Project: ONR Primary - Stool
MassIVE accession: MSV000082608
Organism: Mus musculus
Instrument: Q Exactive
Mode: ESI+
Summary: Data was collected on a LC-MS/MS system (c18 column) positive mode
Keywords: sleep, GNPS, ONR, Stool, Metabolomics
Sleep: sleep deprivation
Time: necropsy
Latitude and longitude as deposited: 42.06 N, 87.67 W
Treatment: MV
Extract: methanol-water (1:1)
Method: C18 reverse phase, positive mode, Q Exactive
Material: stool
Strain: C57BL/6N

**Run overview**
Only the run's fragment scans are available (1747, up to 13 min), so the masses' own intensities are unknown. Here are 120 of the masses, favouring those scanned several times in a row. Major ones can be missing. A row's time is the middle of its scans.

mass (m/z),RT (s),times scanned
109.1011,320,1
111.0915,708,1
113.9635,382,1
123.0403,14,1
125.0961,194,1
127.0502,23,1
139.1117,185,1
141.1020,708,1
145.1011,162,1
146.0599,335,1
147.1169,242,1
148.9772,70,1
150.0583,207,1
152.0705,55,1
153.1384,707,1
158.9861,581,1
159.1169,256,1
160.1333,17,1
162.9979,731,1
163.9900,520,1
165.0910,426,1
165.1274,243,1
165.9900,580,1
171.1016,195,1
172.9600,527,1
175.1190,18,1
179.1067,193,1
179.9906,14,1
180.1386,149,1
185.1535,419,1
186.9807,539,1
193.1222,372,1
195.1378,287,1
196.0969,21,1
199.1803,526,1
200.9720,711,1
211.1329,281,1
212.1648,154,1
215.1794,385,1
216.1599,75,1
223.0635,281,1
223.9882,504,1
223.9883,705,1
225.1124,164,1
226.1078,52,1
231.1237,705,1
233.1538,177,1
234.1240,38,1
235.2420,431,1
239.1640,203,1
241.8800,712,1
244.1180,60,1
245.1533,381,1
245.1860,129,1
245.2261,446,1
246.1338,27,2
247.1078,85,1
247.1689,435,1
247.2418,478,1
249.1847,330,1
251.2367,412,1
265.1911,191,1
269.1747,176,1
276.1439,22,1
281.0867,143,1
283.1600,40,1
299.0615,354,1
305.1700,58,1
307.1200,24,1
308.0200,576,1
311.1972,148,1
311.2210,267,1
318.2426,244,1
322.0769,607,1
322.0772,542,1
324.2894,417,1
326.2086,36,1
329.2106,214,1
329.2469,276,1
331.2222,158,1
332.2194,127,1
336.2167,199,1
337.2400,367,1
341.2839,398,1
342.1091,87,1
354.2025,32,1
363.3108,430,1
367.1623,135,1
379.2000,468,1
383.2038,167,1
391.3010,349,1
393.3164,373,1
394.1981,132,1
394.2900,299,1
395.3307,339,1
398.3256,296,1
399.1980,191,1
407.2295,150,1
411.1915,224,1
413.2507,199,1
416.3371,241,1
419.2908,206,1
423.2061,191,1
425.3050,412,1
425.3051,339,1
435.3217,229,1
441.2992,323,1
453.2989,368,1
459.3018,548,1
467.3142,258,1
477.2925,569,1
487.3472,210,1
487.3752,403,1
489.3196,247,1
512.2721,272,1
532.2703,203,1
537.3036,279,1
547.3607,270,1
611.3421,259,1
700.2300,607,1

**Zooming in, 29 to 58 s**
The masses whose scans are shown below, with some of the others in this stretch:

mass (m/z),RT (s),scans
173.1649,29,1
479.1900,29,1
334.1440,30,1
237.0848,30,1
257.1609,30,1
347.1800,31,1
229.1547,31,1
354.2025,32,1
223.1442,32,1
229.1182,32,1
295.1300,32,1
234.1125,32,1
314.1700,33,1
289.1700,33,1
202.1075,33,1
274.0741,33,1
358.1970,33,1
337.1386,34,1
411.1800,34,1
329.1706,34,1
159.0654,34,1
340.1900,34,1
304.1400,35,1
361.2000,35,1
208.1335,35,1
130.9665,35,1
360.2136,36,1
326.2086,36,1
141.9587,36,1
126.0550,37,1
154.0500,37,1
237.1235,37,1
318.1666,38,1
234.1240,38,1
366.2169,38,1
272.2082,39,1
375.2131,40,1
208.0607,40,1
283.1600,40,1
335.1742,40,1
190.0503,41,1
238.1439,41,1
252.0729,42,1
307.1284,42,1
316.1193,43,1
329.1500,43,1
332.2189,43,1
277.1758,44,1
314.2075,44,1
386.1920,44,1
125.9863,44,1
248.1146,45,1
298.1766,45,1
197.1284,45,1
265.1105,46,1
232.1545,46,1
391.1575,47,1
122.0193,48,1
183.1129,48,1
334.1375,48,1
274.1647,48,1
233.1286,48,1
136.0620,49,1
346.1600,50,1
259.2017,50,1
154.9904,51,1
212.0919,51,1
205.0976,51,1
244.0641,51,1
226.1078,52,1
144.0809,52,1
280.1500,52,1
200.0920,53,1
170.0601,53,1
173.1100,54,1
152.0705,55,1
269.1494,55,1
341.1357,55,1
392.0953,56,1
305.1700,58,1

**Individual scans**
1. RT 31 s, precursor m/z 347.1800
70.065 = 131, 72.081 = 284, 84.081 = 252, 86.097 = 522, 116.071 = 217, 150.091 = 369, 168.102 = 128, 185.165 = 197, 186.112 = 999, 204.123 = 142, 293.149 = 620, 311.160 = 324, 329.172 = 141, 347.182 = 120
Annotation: Ion C15H27N2O7+, likely [M+H]+ of C15H26N2O7; structure open. Confidence 0.75. Likely class: Carboxylic acids and derivatives.
Fragment ions: 70.065 C4H8N+; 72.081 C4H10N+; 84.081 C5H10N+; 86.097 C5H12N+; 116.071 C5H10NO2+; 150.091 C9H12NO+; 168.102 C9H14NO2+; 185.165 C10H21N2O+; 186.112 C9H16NO3+; 204.123 C9H18NO4+; 293.149 C15H21N2O4+ (loss of 3 H2O); 311.160 C15H23N2O5+ (loss of 2 H2O); 329.172 C15H25N2O6+ (loss of H2O); 347.182 precursor

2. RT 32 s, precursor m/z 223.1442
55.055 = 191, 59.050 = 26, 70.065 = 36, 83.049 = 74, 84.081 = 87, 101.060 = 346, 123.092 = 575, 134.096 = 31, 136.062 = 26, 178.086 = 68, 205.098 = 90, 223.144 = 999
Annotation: Ion formula probably C12H19N2O2+. Confidence 0.64.
Fragment ions: 55.055 C4H7+; 59.050 C3H7O+; 70.065 C4H8N+; 83.049 C5H7O+; 84.081 C5H10N+; 101.060 C5H9O2+; 123.092 C7H11N2+; 134.096 C9H12N+ (loss of C3H7NO2); 178.086 C10H12NO2+ (loss of C2H7N); 223.144 precursor

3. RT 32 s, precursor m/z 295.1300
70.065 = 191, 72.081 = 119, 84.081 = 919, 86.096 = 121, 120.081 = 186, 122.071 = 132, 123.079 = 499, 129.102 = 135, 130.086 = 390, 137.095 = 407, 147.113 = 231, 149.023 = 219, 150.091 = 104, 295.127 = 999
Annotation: Ion C14H19N2O5+, likely [M+H]+ of C14H18N2O5; structure open. Confidence 0.75.
Fragment ions: 70.065 C4H8N+; 72.081 C4H10N+; 84.081 C5H10N+; 86.096 C5H12N+; 120.081 C8H10N+; 129.102 C6H13N2O+; 130.086 C6H12NO2+; 147.113 C6H15N2O2+; 149.023 C8H5O3+; 150.091 C9H12NO+; 295.127 precursor

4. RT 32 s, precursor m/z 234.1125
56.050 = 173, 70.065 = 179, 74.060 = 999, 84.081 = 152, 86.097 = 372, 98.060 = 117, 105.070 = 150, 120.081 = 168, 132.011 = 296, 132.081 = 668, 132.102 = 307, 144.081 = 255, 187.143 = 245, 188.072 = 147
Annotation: Ion formula probably C13H16NO3+. Confidence 0.52.
Fragment ions: 56.050 C3H6N+; 70.065 C4H8N+; 74.060 C3H8NO+; 84.081 C5H10N+; 86.097 C5H12N+; 98.060 C5H8NO+; 105.070 C8H9+; 120.081 C8H10N+; 132.081 C9H10N+; 144.081 C10H10N+ (loss of C3H6O3)

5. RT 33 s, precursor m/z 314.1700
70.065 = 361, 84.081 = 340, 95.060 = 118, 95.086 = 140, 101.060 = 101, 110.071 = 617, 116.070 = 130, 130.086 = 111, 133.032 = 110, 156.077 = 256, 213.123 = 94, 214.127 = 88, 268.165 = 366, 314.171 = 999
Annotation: Formula candidates: C14H24N3O5+ 0.65. Top candidate: [M+H]+ of C14H23N3O5. Assuming C14H24N3O5+: assigned product ions: 268.165 C13H22N3O3+, 213.123 C10H17N2O3+, 156.077 C6H10N3O2+, 130.086 C6H12NO2+, 116.070 C5H10NO2+, 110.071 C5H8N3+, 101.060 C5H9O2+, 95.086 C7H11+, 95.060 C5H7N2+, 84.081 C5H10N+, 70.065 C4H8N+. Precursor loses CH2O2 to 268.165.

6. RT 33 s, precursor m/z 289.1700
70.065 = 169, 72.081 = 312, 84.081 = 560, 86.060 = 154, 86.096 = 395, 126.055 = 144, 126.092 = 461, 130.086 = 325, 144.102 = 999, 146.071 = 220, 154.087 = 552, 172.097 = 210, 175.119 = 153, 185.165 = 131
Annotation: Low-mass fragments fit 154.087 C8H12NO2+, 144.102 C7H14NO2+, 130.086 C6H12NO2+, 126.092 C7H12NO+, 126.055 C6H8NO2+, 86.096 C5H12N+, 86.060 C4H8NO+, 84.081 C5H10N+, 72.081 C4H10N+, 70.065 C4H8N+. Commonly read as 86.096 (leucine or isoleucine immonium), 84.081 (lysine or pipecolate immonium), 70.065 (proline immonium), though other structures fit.

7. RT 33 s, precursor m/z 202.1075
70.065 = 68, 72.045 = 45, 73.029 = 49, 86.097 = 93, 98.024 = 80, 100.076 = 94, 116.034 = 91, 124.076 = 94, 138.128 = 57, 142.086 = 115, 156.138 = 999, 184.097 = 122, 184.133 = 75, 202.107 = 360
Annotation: [M+H-H2O]+ of C9H17NO5, probably pantothenic acid, CC(C)(CO)C(O)C(=O)NCCC(=O)O. Much of the strong signal is not assigned to this ion.

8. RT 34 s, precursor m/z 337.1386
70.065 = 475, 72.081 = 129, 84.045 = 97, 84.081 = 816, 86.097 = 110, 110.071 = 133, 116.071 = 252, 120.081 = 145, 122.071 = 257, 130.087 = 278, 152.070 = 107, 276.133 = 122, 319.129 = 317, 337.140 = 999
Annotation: Ion formula probably C16H21N2O6+. This spectrum alone may not be enough to confirm it. Confidence 0.62.
Fragment ions: 70.065 C4H8N+; 72.081 C4H10N+; 84.045 C4H6NO+; 84.081 C5H10N+; 86.097 C5H12N+; 116.071 C5H10NO2+; 120.081 C8H10N+; 130.087 C6H12NO2+; 152.070 C8H10NO2+; 319.129 C16H19N2O5+ (loss of H2O); 337.140 precursor

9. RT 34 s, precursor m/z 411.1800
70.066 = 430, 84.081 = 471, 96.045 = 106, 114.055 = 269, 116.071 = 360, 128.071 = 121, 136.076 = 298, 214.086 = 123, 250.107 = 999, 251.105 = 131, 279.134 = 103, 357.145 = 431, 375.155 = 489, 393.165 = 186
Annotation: Low-mass fragments fit 136.076 C8H10NO+, 128.071 C6H10NO2+, 116.071 C5H10NO2+, 114.055 C5H8NO2+, 96.045 C5H6NO+, 84.081 C5H10N+, 70.066 C4H8N+. Commonly read as 136.076 (tyrosine immonium), 84.081 (lysine or pipecolate immonium), 70.066 (proline immonium), though other structures fit.

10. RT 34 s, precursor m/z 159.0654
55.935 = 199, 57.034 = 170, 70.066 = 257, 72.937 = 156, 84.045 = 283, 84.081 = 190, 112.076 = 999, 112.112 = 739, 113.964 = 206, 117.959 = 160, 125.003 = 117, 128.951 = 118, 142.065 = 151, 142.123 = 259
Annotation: Low-mass fragments fit 84.045 C4H6NO+, 57.034 C3H5O+. Commonly read as 84.045 (glutamate or glutamine fragment), though other structures fit.

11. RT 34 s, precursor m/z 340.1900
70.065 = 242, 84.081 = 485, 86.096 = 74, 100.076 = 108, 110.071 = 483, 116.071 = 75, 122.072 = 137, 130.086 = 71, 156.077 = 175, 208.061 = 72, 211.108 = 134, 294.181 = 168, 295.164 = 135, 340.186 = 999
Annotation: Formula candidates: C13H30N3O5S+ 0.87. Top candidate: [M+H]+ of C13H29N3O5S. Assuming C13H30N3O5S+: fragments: 211.108 C10H15N2O3+, 156.077 C6H10N3O2+, 130.086 C6H12NO2+, 122.072 C6H8N3+, 116.071 C5H10NO2+, 110.071 C5H8N3+, 100.076 C5H10NO+, 86.096 C5H12N+, 84.081 C5H10N+, 70.065 C4H8N+.

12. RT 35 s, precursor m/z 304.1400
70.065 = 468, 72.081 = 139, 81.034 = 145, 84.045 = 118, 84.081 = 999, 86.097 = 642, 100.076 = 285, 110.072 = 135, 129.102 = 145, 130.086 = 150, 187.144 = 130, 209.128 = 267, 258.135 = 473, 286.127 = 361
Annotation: Ion C14H18N5O3+, likely [M+H]+ of C14H17N5O3; structure open. Confidence 0.76.
Fragment ions: 70.065 C4H8N+; 72.081 C4H10N+; 81.034 C5H5O+; 84.045 C4H6NO+; 84.081 C5H10N+; 86.097 C5H12N+; 100.076 C5H10NO+; 110.072 C5H8N3+; 129.102 C6H13N2O+; 130.086 C6H12NO2+; 209.128 C11H17N2O2+ (loss of C3HN3O); 258.135 C13H16N5O+ (loss of CH2O2)

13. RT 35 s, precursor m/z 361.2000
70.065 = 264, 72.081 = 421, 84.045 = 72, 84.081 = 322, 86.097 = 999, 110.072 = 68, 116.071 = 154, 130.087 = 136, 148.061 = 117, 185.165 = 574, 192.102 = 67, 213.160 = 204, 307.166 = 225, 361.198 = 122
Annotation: Low-mass fragments fit 130.087 C6H12NO2+, 116.071 C5H10NO2+, 86.097 C5H12N+, 84.081 C5H10N+, 84.045 C4H6NO+, 72.081 C4H10N+, 70.065 C4H8N+. Commonly read as 86.097 (leucine or isoleucine immonium), 84.081 (lysine or pipecolate immonium), 70.065 (proline immonium), though other structures fit.

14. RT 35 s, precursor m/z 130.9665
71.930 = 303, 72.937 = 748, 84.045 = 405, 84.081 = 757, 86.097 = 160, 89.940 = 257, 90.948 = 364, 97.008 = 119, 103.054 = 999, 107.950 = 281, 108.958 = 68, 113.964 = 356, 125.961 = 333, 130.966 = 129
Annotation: Probably not a sample metabolite as such: iron adduct ion, FeC2H5NO2+. Confidence 0.97.

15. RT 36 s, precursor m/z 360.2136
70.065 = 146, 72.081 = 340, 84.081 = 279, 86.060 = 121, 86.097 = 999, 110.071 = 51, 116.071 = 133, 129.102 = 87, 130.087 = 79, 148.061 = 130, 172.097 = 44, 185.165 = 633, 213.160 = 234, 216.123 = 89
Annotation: Ion C16H30N3O6+, likely [M+H]+ of C16H29N3O6; structure open. Confidence 0.97. Likely class: Polypeptides.
Fragment ions: 70.065 C4H8N+; 72.081 C4H10N+; 84.081 C5H10N+; 86.060 C4H8NO+; 86.097 C5H12N+; 110.071 C5H8N3+; 116.071 C5H10NO2+; 129.102 C6H13N2O+; 130.087 C6H12NO2+; 148.061 C5H10NO4+; 172.097 C8H14NO3+; 185.165 C10H21N2O+; 213.160 C11H21N2O2+; 216.123 C10H18NO4+
Possible structures for C16H29N3O6 [M+H]+ (probability): Val-Ile-Glu, CCC(C)C(NC(=O)C(N)C(C)C)C(=O)NC(CCC(=O)O)C(=O)O, p=0.06; Leu-Val-Glu, CC(C)CC(N)C(=O)NC(C(=O)NC(CCC(=O)O)C(=O)O)C(C)C, p=0.04; Ile-Val-Glu, CCC(C)C(N)C(=O)NC(C(=O)NC(CCC(=O)O)C(=O)O)C(C)C, p=0.04; other, p=0.86

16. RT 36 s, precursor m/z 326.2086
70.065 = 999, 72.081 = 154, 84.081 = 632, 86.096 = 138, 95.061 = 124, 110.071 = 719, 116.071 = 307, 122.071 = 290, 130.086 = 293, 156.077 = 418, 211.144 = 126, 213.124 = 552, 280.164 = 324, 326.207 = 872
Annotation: Ion C16H28N3O4+, likely [M+H]+ of C16H27N3O4; structure open. Confidence 0.97.
Fragment ions: 70.065 C4H8N+; 72.081 C4H10N+; 84.081 C5H10N+; 86.096 C5H12N+; 95.061 C5H7N2+; 110.071 C5H8N3+; 116.071 C5H10NO2+; 122.071 C6H8N3+; 130.086 C6H12NO2+; 156.077 C6H10N3O2+; 211.144 C11H19N2O2+; 213.124 C10H17N2O3+; 280.164 C14H22N3O3+ (loss of C2H6O); 326.207 precursor
Possible structures for C16H27N3O4 [M+H]+ (probability): Ile-Pro-Pro, CCC(C)C(N)C(=O)N1CCCC1C(=O)N1CCCC1C(=O)O, p=0.15; Leu-Pro-Pro, CC(C)CC(N)C(=O)N1CCCC1C(=O)N1CCCC1C(=O)O, p=0.13; other, p=0.72

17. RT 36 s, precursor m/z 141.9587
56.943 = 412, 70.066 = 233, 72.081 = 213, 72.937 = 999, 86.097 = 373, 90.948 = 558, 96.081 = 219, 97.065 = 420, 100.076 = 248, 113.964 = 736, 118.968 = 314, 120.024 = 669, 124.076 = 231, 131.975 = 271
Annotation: Probably not a sample metabolite as such: iron adduct ion, FeC3H4NO2+. Confidence 0.97.

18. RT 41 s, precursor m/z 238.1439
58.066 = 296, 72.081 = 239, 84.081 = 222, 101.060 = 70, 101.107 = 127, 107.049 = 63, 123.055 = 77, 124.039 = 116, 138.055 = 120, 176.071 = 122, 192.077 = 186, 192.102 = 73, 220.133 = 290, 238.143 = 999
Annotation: The ion is C13H20NO3+. Confidence 0.94.
Fragment ions: 58.066 C3H8N+; 72.081 C4H10N+; 84.081 C5H10N+; 101.060 C5H9O2+; 107.049 C7H7O+; 124.039 C6H6NO2+; 138.055 C7H8NO2+; 176.071 C10H10NO2+; 192.102 C11H14NO2+ (loss of C2H6O); 220.133 C13H18NO2+ (loss of H2O); 238.143 precursor

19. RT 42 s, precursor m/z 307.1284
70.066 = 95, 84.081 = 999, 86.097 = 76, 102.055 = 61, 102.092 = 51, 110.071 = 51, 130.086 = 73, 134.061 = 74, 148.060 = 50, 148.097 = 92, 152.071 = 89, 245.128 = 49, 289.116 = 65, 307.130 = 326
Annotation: Ion formula probably C15H19N2O5+. Confidence 0.82.
Fragment ions: 70.066 C4H8N+; 84.081 C5H10N+; 86.097 C5H12N+; 102.055 C4H8NO2+; 102.092 C5H12NO+; 130.086 C6H12NO2+; 148.060 C5H10NO4+; 148.097 C6H14NO3+; 152.071 C8H10NO2+; 245.128 C14H17N2O2+ (loss of CH2O3); 307.130 precursor

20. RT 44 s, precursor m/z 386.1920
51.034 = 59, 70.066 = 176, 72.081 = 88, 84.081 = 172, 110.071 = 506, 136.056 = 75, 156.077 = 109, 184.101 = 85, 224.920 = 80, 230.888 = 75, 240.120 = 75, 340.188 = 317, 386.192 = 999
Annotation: Formula candidates: C17H28N3O7+ 0.85; C18H32N3O2S2+ 0.14. Top candidate: [M+H]+ of C17H27N3O7. Assuming C17H28N3O7+: assigned product ions: 340.188 C16H26N3O5+, 240.120 C7H18N3O6+, 156.077 C6H10N3O2+, 110.071 C5H8N3+, 84.081 C5H10N+, 72.081 C4H10N+, 70.066 C4H8N+. Precursor loses CH2O2 to 340.188.

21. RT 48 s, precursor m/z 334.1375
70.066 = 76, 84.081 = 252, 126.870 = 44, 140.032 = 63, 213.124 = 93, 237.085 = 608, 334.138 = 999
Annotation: Ion C14H21N3NaO5+, likely [M+Na]+ of C14H21N3O5; structure open. Confidence 0.83.
Fragment ions: 70.066 C4H8N+; 84.081 C5H10N+; 140.032 C4H7NNaO3+; 213.124 C10H17N2O3+; 237.085 C9H14N2NaO4+ (loss of C5H7NO); 334.138 precursor
Possible structures for C14H21N3O5 [M+Na]+ (probability): CC(=O)NCC(=O)N1CCCC1C(=O)N1CCCC1C(=O)O (in silico), p=0.16; CC(=O)N1CCCC1C(=O)NCC(=O)N1CCCC1C(=O)O, p=0.05; CC(NC=O)C(=O)N1CCCC1C(=O)N1CCCC1C(=O)O (in silico), p=0.04; other, p=0.75

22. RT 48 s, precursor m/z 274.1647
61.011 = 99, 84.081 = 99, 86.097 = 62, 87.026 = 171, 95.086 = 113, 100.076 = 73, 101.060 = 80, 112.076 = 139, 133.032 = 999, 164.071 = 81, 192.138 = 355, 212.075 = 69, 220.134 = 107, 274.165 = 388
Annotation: Ion formula probably C13H24NO5+. This spectrum alone may not be enough to confirm it.

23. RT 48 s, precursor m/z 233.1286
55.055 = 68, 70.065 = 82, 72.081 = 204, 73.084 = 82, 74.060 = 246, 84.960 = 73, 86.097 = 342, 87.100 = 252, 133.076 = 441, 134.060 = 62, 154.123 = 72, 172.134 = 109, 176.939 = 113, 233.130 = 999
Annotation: Ion formula probably C13H17N2O2+. Confidence 0.79.
Fragment ions: 55.055 C4H7+; 70.065 C4H8N+; 72.081 C4H10N+; 74.060 C3H8NO+; 86.097 C5H12N+; 133.076 C8H9N2+; 134.060 C8H8NO+ (loss of C5H9NO); 233.130 precursor

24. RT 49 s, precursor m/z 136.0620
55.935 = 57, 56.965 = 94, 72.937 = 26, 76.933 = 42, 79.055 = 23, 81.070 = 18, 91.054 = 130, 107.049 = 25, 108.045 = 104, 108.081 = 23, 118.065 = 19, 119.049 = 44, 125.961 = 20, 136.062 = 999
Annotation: Ion formula probably C5H6N5+. A better scan would help confirm this.

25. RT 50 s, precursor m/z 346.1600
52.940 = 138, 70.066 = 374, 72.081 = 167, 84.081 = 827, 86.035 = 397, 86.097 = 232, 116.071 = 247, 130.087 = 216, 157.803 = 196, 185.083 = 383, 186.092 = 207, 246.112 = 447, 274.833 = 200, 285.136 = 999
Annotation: Low-mass fragments fit 130.087 C6H12NO2+, 116.071 C5H10NO2+, 86.097 C5H12N+, 84.081 C5H10N+, 72.081 C4H10N+, 70.066 C4H8N+. Commonly read as 86.097 (leucine or isoleucine immonium), 84.081 (lysine or pipecolate immonium), 70.066 (proline immonium), though other structures fit.

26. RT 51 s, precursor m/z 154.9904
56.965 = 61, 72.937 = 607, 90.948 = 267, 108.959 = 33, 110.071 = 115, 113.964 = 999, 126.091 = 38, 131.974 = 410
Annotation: Likely inorganic or metal-containing ion. Confidence 0.80.

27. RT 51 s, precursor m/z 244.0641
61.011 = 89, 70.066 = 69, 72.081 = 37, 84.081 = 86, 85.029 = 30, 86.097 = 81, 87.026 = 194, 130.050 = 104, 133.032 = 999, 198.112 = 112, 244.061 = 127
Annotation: Ion C10H14NO4S+, likely [M+H]+ of C10H13NO4S; structure open. A better scan would help confirm this. Confidence 0.72.
Fragment ions: 61.011 C2H5S+; 70.066 C4H8N+; 84.081 C5H10N+; 87.026 C4H7S+; 130.050 C5H8NO3+; 133.032 C5H9O2S+

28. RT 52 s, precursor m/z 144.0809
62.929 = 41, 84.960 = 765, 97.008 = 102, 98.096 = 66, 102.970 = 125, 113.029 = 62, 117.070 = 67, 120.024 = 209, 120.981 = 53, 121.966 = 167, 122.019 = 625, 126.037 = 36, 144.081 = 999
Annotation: Ion formula probably C10H10N+. This spectrum alone may not be enough to confirm it. Much of the strong signal is not assigned to this ion.

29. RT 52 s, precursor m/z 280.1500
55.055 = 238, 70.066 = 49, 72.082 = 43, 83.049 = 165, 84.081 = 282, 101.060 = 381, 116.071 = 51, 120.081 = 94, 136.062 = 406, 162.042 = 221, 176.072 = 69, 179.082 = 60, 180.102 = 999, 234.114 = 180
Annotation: Low-mass fragments fit 120.081 C8H10N+, 116.071 C5H10NO2+, 101.060 C5H9O2+, 84.081 C5H10N+, 83.049 C5H7O+, 55.055 C4H7+. Commonly read as 84.081 (lysine or pipecolate immonium), though other structures fit.

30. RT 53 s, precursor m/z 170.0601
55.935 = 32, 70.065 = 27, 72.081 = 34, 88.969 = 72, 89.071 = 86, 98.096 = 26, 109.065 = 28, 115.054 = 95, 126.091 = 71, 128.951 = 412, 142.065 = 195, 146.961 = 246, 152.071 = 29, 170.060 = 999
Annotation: The ion is C11H8NO+. A better scan would help confirm this.

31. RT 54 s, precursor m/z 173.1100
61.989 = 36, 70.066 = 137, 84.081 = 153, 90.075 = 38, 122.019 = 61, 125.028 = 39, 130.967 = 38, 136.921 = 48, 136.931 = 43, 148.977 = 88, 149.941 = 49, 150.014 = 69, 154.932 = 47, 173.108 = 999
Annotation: Low-mass fragments fit 84.081 C5H10N+, 70.066 C4H8N+. Commonly read as 84.081 (lysine or pipecolate immonium), 70.066 (proline immonium), though other structures fit.

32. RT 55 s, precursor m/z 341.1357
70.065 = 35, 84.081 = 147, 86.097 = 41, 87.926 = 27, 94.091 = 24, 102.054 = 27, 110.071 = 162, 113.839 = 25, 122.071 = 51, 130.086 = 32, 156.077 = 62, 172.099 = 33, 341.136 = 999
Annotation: Ion formula probably C15H21N2O7+. A better scan would help confirm this.

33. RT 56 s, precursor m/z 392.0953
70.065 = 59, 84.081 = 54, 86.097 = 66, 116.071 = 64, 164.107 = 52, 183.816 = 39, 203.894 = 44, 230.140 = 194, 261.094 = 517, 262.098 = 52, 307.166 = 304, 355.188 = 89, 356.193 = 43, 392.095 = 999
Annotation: Ion formula probably C16H19NNaO9+. This ion alone may not settle the call.

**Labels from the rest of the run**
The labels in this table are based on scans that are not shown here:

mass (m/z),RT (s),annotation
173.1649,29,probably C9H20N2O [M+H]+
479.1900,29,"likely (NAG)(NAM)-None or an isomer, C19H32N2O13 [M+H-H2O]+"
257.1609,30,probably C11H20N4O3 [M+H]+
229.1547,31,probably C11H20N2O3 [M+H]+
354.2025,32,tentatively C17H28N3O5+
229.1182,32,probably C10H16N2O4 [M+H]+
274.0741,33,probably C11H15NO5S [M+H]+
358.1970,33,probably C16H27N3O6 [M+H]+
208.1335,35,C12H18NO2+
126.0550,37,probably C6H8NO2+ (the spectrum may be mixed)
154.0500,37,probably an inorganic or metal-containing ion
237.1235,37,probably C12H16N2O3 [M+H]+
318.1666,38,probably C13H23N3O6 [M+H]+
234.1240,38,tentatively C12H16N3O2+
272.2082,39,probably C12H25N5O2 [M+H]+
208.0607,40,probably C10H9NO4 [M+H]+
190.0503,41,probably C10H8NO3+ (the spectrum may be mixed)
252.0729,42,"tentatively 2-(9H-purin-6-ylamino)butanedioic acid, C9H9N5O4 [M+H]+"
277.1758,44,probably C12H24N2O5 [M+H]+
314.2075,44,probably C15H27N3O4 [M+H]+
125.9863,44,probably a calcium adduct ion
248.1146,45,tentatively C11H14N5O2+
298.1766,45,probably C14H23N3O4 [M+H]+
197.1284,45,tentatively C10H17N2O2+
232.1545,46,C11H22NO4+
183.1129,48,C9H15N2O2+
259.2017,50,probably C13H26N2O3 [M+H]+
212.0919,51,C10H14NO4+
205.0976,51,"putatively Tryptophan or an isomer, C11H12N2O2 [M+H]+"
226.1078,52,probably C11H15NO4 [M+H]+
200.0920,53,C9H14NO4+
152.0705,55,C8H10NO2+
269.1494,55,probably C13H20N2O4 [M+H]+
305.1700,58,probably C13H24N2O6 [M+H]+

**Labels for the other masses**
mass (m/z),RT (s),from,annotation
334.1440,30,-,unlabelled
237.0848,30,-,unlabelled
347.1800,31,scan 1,probably C15H26N2O7 [M+H]+
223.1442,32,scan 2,tentatively C12H19N2O2+
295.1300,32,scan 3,probably C14H18N2O5 [M+H]+
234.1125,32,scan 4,tentatively C13H16NO3+
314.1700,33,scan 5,unlabelled
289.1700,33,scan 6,unlabelled
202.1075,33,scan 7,"likely pantothenic acid, C9H17NO5 [M+H-H2O]+ (the spectrum may be mixed)"
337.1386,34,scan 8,tentatively C16H21N2O6+
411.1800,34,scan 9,unlabelled
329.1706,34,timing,probably [M+H-H2O]+ of the molecule that gives 347.1800 (C15H26N2O7)
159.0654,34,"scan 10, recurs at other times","unlabelled (perhaps background, or a peak's tail)"
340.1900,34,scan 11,unlabelled
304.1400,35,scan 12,probably C14H17N5O3 [M+H]+
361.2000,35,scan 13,unlabelled
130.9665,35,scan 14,probably an iron adduct ion
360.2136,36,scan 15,probably C16H29N3O6 [M+H]+
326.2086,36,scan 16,probably C16H27N3O4 [M+H]+
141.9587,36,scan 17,probably an iron adduct ion
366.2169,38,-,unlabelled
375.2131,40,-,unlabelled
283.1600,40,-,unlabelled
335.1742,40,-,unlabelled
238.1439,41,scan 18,C13H20NO3+
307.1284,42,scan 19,tentatively C15H19N2O5+
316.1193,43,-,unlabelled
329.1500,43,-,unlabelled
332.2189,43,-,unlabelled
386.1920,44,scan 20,unlabelled
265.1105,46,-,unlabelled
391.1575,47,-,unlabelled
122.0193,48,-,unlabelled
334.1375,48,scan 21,probably C14H21N3O5 [M+Na]+
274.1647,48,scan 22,tentatively C13H24NO5+
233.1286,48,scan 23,tentatively C13H17N2O2+
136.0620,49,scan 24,tentatively C5H6N5+
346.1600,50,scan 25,unlabelled
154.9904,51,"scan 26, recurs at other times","probably an inorganic or metal-containing ion (perhaps background, or a peak's tail)"
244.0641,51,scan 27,probably C10H13NO4S [M+H]+
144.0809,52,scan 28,tentatively C10H10N+ (the spectrum may be mixed)
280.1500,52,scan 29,unlabelled
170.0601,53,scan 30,probably C11H8NO+
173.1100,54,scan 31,unlabelled
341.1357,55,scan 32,tentatively C15H21N2O7+
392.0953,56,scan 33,tentatively C16H19NNaO9+

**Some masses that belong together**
- At 31 s, 2 masses probably come from one molecule, C15H26N2O7: 347.1800 [M+H]+ and 329.1706 [M+H-H2O]+.